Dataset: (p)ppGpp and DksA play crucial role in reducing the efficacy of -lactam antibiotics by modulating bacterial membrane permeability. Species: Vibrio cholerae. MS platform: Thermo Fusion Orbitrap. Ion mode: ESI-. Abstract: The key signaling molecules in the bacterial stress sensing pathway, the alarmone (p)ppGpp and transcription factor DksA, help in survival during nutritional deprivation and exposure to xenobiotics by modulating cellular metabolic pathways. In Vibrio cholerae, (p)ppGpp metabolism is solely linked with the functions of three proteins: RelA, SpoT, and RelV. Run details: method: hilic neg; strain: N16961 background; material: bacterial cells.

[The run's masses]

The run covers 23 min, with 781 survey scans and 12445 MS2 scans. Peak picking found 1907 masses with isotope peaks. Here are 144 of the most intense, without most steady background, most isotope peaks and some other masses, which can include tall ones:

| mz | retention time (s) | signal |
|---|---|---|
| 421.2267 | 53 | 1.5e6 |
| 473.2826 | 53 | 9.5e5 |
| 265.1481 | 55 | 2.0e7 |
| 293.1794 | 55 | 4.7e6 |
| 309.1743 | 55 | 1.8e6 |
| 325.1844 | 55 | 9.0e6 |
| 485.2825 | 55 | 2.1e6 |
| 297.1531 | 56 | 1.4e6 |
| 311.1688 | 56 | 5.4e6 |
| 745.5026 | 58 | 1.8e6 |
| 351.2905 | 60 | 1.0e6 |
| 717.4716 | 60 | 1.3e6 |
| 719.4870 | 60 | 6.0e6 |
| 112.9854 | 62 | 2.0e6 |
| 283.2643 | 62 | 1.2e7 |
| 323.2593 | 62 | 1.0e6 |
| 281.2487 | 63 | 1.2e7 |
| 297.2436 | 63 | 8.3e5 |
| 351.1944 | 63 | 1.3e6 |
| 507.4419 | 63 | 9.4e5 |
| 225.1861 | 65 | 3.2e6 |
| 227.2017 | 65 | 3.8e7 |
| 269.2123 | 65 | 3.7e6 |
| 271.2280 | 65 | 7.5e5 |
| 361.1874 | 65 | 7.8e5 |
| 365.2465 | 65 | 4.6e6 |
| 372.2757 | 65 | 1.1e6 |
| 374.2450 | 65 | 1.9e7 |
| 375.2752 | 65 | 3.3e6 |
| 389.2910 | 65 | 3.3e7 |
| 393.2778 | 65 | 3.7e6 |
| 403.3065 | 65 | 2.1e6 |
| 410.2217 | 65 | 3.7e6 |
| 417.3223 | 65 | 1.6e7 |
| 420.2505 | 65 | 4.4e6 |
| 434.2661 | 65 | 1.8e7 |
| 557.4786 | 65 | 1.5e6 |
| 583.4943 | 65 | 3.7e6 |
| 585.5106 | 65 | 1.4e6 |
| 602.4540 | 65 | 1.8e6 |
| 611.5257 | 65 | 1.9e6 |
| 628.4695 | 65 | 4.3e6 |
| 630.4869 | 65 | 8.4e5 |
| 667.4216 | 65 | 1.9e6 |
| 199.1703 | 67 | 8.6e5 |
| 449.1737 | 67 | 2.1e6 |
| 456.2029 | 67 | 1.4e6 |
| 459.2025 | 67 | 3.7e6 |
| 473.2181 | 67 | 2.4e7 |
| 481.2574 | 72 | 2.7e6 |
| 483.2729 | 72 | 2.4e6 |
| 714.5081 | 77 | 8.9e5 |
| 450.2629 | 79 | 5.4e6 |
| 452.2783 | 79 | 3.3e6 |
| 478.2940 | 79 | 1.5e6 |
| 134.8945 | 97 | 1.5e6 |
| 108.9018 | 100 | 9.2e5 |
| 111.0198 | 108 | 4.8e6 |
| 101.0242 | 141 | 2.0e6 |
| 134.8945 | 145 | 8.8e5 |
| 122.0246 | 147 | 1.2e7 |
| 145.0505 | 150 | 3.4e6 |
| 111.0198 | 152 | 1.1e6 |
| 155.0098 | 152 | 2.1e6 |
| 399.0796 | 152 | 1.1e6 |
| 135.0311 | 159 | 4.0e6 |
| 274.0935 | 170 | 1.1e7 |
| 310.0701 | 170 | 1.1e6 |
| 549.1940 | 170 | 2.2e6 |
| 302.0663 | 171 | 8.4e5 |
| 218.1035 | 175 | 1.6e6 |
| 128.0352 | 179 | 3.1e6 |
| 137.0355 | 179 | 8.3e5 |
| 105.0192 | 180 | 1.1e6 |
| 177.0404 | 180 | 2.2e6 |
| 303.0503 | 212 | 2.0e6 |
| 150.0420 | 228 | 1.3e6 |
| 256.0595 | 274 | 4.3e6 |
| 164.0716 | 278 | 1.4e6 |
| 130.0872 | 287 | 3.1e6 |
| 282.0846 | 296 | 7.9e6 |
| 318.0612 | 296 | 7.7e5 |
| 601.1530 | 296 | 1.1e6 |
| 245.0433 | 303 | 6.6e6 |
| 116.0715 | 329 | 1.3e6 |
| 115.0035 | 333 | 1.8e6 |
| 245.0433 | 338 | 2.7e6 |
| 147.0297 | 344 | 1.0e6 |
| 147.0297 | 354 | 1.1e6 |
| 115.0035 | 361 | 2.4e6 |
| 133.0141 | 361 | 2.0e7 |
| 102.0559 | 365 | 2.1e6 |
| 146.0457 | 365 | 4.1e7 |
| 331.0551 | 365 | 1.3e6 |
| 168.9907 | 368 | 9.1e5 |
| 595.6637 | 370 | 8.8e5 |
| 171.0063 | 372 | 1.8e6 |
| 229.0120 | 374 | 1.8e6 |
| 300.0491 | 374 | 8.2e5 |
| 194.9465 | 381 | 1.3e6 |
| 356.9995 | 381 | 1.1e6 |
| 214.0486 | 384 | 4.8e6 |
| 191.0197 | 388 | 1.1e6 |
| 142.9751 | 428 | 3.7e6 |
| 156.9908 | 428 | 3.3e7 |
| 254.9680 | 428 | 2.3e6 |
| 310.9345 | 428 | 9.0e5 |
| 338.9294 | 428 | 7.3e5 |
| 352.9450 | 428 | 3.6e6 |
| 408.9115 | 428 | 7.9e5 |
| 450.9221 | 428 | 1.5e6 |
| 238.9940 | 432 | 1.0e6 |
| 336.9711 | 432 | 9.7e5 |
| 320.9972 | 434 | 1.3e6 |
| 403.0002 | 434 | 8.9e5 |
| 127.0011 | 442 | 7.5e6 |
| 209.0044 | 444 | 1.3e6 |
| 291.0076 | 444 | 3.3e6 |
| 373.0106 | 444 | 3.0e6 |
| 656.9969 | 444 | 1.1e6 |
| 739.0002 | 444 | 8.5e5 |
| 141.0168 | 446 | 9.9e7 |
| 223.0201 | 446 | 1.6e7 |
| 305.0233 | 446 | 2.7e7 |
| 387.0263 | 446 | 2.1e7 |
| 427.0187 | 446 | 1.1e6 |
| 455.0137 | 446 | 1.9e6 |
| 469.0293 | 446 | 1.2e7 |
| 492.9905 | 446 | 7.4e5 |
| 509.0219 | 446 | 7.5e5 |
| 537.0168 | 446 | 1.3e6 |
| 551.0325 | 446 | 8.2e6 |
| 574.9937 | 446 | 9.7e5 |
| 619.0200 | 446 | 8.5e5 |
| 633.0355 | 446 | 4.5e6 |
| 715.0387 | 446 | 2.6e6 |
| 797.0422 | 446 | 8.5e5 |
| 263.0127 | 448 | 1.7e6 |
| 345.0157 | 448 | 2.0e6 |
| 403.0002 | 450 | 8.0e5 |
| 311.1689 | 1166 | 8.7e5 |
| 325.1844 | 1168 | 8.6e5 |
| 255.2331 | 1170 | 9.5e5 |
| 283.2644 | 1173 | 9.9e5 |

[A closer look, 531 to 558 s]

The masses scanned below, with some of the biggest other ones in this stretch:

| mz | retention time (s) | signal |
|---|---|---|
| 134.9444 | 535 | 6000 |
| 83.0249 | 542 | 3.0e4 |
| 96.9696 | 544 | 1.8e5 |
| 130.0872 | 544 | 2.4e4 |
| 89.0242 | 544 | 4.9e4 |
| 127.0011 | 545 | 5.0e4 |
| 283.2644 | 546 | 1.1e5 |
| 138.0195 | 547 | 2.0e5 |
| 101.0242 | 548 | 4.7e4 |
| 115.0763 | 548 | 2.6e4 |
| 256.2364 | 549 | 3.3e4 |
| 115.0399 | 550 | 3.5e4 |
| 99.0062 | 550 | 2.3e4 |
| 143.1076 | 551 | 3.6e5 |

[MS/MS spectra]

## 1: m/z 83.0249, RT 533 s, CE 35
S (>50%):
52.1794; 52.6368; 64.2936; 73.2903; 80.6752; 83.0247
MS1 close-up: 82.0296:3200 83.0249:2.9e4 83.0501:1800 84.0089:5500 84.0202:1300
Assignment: Ion formula probably C3H3N2O-. A better scan would help confirm this. Much of the strong signal is not assigned to this ion.

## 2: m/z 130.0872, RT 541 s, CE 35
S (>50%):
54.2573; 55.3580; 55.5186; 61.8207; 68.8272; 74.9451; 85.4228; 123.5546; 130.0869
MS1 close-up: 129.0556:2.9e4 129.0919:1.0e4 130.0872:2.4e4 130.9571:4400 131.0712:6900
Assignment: Composition C6H12NO2-; not identified further. A better scan would help confirm this. Much of the strong signal is not assigned to this ion.

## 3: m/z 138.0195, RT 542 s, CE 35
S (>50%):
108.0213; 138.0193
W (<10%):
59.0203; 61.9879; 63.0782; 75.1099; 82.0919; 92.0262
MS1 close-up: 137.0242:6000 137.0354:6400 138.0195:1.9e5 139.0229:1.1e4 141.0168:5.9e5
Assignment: Composition C6H4NO3-; not identified further.

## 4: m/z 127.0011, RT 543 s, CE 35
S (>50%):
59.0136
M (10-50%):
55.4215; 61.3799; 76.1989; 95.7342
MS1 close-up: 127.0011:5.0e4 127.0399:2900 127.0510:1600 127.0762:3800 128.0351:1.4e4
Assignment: Likely formula C3H6O4 ([M+Na-2H]-, ion C3H4NaO4-). Another ion of the same compound would help confirm this.
Peaks:
59.0136 C2H3O2- loss of CHNaO2

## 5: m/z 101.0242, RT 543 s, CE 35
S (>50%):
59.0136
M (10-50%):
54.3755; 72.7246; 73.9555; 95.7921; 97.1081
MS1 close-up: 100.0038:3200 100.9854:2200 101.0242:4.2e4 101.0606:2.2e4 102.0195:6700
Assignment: Likely formula C4H6O3 ([M-H]-, ion C4H5O3-). Much of the strong signal is not assigned to this ion.

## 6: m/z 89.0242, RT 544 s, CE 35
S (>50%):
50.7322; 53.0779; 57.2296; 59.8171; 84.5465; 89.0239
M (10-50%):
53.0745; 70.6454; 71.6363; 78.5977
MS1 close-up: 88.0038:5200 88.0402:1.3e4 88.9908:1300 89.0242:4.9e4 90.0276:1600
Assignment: Composition C3H5O3-; not identified further. A better scan would help confirm this. Much of the strong signal is not assigned to this ion.

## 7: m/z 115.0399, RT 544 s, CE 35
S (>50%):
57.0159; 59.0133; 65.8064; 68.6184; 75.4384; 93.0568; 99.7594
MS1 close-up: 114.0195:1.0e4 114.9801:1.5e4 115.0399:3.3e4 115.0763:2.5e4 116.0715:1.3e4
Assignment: Composition C5H7O3-; not identified further. Much of the strong signal is not assigned to this ion. The spectrum may be mixed.

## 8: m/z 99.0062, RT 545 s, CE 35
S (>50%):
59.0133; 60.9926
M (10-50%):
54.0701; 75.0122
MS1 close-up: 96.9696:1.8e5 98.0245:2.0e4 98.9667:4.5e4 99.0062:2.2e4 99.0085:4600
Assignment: Probably not a sample metabolite as such: salt cluster ion, C2H4O3Na-. A better scan would help confirm this. The spectrum may be mixed.

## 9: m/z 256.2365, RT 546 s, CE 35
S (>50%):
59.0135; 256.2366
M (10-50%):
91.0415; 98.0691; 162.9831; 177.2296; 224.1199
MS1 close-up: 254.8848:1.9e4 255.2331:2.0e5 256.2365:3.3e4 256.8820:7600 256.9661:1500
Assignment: Likely formula C16H32O2 ([M-H]-, ion C16H31O2-). What was isolated is the M+1 isotope of that ion.

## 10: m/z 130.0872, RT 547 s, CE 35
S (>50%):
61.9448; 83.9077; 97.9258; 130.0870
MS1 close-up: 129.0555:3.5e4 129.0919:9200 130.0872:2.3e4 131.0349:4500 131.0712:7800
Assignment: Ion formula probably C6H12NO2-. Much of the strong signal is not assigned to this ion.

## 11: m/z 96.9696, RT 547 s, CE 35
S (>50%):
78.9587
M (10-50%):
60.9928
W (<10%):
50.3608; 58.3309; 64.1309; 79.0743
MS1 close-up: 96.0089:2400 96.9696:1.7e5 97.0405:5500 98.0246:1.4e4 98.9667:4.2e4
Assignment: Likely formula CH3ClO3 ([M-H]-, ion CH2ClO3-). A better scan would help confirm this.
Peaks:
60.9928 CHO3- loss of HCl
78.9587 CClO2- loss of H2O
Candidates, with the chance of each:
chloromethanetriol, OC(O)(O)Cl as [M-H]- 34%
Carbonic acid, O=C(O)O as [M+Cl]- 7%
not listed 59%

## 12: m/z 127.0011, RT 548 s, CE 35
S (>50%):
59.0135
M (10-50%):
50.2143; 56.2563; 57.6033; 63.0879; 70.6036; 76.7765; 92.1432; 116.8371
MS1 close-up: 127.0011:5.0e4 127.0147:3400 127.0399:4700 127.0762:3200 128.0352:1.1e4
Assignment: Composition C3H4NaO4-; not identified further. Another ion of the same compound would help confirm this. Much of the strong signal is not assigned to this ion.

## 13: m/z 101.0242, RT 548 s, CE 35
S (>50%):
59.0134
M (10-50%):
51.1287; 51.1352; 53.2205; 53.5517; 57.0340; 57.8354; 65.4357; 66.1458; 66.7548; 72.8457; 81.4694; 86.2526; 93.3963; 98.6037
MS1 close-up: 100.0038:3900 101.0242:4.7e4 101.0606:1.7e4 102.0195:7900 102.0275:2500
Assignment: Likely formula C4H6O3 ([M-H]-, ion C4H5O3-). Much of the strong signal is not assigned to this ion.

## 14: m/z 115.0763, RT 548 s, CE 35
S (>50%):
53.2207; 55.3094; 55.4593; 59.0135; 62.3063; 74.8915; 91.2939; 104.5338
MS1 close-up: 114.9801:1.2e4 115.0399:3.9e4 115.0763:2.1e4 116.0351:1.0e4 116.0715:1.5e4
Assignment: Composition C6H11O2-; not identified further. A better scan would help confirm this. Much of the strong signal is not assigned to this ion. The spectrum may be mixed.

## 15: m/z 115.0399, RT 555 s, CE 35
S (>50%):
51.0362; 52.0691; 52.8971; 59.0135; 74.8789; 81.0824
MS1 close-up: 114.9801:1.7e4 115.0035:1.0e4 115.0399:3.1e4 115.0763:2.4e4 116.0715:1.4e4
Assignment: Ion formula probably C5H7O3-. Much of the strong signal is not assigned to this ion. The spectrum may be mixed.

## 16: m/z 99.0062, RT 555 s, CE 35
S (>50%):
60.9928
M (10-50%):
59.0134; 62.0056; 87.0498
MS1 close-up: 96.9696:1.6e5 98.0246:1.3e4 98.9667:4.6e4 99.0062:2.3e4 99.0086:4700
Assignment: Probably not a sample metabolite as such: salt cluster ion, C2H4O3Na-. A better scan would help confirm this. The spectrum may be mixed.

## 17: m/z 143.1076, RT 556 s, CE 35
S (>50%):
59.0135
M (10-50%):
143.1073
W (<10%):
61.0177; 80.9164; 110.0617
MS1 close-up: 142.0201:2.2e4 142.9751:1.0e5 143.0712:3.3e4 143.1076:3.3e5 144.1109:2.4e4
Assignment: Likely formula C8H16O2 ([M-H]-, ion C8H15O2-).
Peaks:
59.0135 C2H3O2- loss of C6H12
143.1073 C8H15O2- precursor
Candidates for C8H16O2 [M-H]-, with the chance of each:
octanoate, CCCCCCCC(=O)O 27%
Hexyl acetate, CCCCCCOC(C)=O 6%
not listed 67%

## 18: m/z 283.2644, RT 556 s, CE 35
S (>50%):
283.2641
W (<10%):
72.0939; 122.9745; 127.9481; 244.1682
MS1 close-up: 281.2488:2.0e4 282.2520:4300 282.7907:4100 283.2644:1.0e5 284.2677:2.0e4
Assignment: Ion formula probably C18H35O2-.

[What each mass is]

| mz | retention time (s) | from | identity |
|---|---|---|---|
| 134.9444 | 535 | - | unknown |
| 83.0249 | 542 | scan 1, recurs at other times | tentatively C3H3N2O- (the spectrum may be mixed) (perhaps background, or a peak's tail) |
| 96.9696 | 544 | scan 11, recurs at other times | probably CH3ClO3 [M-H]- (perhaps background, or a peak's tail) |
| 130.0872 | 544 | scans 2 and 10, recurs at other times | probably C6H12NO2- (the spectrum may be mixed) (perhaps background, or a peak's tail) |
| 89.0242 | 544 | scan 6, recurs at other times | probably C3H5O3- (the spectrum may be mixed) (perhaps background, or a peak's tail) |
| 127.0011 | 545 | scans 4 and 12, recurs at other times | probably C3H6O4 [M+Na-2H]- (perhaps background, or a peak's tail) |
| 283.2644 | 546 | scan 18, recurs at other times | tentatively C18H35O2- (perhaps background, or a peak's tail) |
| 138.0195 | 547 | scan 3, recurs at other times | probably C6H4NO3- (perhaps background, or a peak's tail) |
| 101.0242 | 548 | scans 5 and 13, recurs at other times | probably C4H6O3 [M-H]- (the spectrum may be mixed) (perhaps background, or a peak's tail) |
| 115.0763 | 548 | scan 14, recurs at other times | probably C6H11O2- (the spectrum may be mixed) (perhaps background, or a peak's tail) |
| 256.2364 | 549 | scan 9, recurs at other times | perhaps an isotope peak of C16H31O2- (perhaps background, or a peak's tail) |
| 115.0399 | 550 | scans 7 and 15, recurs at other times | probably C5H7O3- (the spectrum may be mixed) (perhaps background, or a peak's tail) |
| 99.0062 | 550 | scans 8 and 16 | probably a salt cluster ion |
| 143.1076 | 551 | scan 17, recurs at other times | probably C8H16O2 [M-H]- (perhaps background, or a peak's tail) |